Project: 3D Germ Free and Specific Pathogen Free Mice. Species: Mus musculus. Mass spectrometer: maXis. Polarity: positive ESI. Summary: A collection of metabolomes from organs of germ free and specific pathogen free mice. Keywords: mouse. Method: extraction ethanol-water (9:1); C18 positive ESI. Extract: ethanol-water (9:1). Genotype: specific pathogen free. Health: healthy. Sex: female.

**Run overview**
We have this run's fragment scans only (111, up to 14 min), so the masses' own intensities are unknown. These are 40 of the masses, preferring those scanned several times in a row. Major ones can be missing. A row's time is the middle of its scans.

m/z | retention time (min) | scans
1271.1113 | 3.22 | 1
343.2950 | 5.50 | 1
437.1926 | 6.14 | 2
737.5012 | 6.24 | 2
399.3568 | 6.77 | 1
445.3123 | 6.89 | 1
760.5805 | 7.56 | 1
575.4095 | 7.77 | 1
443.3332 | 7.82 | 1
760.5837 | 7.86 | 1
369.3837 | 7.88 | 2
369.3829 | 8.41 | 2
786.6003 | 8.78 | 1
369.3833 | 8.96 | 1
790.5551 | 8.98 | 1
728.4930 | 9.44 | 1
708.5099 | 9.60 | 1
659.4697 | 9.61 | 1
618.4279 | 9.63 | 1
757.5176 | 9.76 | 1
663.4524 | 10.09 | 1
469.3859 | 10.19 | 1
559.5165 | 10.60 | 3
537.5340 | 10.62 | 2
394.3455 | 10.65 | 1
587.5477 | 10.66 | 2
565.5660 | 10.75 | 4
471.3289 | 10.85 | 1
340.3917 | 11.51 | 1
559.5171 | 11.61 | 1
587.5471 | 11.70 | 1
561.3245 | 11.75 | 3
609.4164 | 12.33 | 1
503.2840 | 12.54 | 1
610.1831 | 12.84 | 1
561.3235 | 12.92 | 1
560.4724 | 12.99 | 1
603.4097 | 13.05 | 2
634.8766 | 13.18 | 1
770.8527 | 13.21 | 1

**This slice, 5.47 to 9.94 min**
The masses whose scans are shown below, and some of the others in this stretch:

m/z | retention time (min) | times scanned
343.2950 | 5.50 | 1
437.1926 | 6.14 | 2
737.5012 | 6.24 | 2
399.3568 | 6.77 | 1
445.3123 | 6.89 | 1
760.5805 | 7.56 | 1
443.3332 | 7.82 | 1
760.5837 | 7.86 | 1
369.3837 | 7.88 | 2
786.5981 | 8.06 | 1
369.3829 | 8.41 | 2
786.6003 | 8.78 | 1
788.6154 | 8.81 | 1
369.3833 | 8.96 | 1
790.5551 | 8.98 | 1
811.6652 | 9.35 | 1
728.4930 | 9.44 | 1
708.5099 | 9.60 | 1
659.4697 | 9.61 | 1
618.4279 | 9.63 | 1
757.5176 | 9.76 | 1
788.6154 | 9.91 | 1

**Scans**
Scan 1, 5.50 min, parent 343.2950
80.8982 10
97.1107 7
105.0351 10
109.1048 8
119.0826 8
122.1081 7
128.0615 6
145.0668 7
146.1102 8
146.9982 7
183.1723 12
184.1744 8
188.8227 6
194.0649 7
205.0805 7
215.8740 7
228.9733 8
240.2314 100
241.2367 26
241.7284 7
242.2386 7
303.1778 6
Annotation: Ion formula C19H39N2O3+; adduct and structure open. Confidence 0.98. Class: Carboxylic acids and derivatives.
Assigned peaks: m/z 240.2314 C15H30NO+

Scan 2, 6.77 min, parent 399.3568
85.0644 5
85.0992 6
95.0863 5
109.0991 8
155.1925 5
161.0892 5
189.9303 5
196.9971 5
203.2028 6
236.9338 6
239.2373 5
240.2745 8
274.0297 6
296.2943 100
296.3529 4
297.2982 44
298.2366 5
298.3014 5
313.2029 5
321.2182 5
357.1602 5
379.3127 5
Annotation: Likely formula C23H46N2O3 ([M+H]+, ion C23H47N2O3+). Confidence 0.99. Class: Carboxylic acids and derivatives.
Ranked candidates for C23H46N2O3 [M+H]+: pendecamaine, CCCCCCCCCCCCCCCC(=O)NCCC[N+](C)(C)CC(=O)[O-] (49%); something else (51%)
Assigned peaks: m/z 85.0644 C5H9O+; m/z 95.0863 C7H11+; m/z 239.2373 C16H31O+; m/z 296.2943 C19H38NO+; m/z 298.2366 C17H32NO3+

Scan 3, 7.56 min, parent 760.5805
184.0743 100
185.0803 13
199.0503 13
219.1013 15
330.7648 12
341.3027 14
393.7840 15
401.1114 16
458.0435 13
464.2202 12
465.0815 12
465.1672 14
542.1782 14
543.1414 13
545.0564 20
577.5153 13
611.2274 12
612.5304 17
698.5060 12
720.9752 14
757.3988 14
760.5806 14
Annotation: phosphatidylcholine; PC 34:1; C42H82NO8P; [M+H]+.
Assigned peaks: m/z 184.0743 C5H15NO4P+; m/z 219.1013 C13H15O3+; m/z 760.5806 C42H83NO8P+ (precursor)

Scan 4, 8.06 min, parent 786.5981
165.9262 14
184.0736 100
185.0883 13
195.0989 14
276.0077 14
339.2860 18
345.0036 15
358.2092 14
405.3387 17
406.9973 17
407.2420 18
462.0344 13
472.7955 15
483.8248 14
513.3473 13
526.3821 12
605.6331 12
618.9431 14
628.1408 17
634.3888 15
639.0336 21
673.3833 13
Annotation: phosphatidylcholine; PC 36:2; C44H84NO8P; [M+H]+.
Assigned peaks: m/z 184.0736 C5H15NO4P+

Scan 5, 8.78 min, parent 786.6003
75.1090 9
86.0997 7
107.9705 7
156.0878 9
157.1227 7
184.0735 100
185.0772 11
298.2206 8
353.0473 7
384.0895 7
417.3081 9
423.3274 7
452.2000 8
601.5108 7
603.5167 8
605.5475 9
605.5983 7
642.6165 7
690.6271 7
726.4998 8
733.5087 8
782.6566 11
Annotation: Lipid: PC 36:2 (C44H84NO8P, [M+H]+). Only the total of carbons and double bonds is known.
Assigned peaks: m/z 157.1227 C9H17O2+; m/z 184.0735 C5H15NO4P+; m/z 423.3274 C29H43O2+; m/z 605.5475 C39H73O4+; m/z 642.6165 C43H80NO2+

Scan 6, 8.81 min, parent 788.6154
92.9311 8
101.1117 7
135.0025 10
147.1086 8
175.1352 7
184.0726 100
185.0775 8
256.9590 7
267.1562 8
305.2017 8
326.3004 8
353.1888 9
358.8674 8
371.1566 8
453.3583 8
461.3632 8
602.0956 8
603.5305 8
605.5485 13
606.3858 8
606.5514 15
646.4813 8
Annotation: Lipid: PC 36:1 (C44H86NO8P, [M+H]+).
Assigned peaks: m/z 184.0726 C5H15NO4P+; m/z 453.3583 C27H49O5+; m/z 605.5485 C39H73O4+; m/z 646.4813 C35H69NO7P+

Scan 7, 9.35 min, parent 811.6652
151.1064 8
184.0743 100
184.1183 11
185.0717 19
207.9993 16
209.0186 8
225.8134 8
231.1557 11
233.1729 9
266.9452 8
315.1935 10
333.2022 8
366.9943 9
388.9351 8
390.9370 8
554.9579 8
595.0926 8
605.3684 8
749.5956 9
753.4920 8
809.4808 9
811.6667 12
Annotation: sphingomyelin; SM 42:3;O2; C47H91N2O6P; [M+H]+.
Assigned peaks: m/z 184.0743 C5H15NO4P+; m/z 207.9993 C5H7NO6P+; m/z 749.5956 C44H82N2O5P+; m/z 811.6667 C47H92N2O6P+ (precursor)

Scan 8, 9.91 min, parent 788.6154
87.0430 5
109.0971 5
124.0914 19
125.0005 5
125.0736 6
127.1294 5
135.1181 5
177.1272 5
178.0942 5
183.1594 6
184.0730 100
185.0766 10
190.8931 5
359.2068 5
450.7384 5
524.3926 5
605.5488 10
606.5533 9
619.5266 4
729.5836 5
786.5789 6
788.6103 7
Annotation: Lipid: PC 36:1 (C44H86NO8P, [M+H]+).
Assigned peaks: m/z 125.0005 C2H6O4P+; m/z 177.1272 C12H17O+; m/z 184.0730 C5H15NO4P+; m/z 605.5488 C39H73O4+; m/z 619.5266 C39H71O5+; m/z 729.5836 C42H82O7P+ (loss of C2H5NO); m/z 788.6103 C44H87NO8P+ (precursor)

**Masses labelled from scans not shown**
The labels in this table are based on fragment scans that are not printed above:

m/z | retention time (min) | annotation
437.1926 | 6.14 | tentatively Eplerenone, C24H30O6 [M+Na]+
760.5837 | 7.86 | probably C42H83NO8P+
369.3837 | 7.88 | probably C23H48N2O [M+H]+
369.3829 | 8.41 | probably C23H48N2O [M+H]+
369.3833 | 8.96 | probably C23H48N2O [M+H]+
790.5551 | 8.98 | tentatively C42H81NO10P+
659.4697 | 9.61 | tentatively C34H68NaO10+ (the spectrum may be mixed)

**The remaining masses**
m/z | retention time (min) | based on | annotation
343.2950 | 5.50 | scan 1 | C19H39N2O3+
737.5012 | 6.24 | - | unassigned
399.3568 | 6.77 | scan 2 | probably C23H46N2O3 [M+H]+
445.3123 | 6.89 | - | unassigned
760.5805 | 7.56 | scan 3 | PC 34:1, C42H82NO8P [M+H]+
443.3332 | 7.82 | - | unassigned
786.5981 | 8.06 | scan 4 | PC 36:2, C44H84NO8P [M+H]+
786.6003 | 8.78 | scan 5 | PC 36:2, C44H84NO8P [M+H]+
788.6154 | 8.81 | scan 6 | PC 36:1, C44H86NO8P [M+H]+
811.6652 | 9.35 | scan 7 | SM 42:3;O2, C47H91N2O6P [M+H]+
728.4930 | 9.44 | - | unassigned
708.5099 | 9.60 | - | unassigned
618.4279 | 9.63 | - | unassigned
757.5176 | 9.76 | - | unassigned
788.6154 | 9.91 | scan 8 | PC 36:1, C44H86NO8P [M+H]+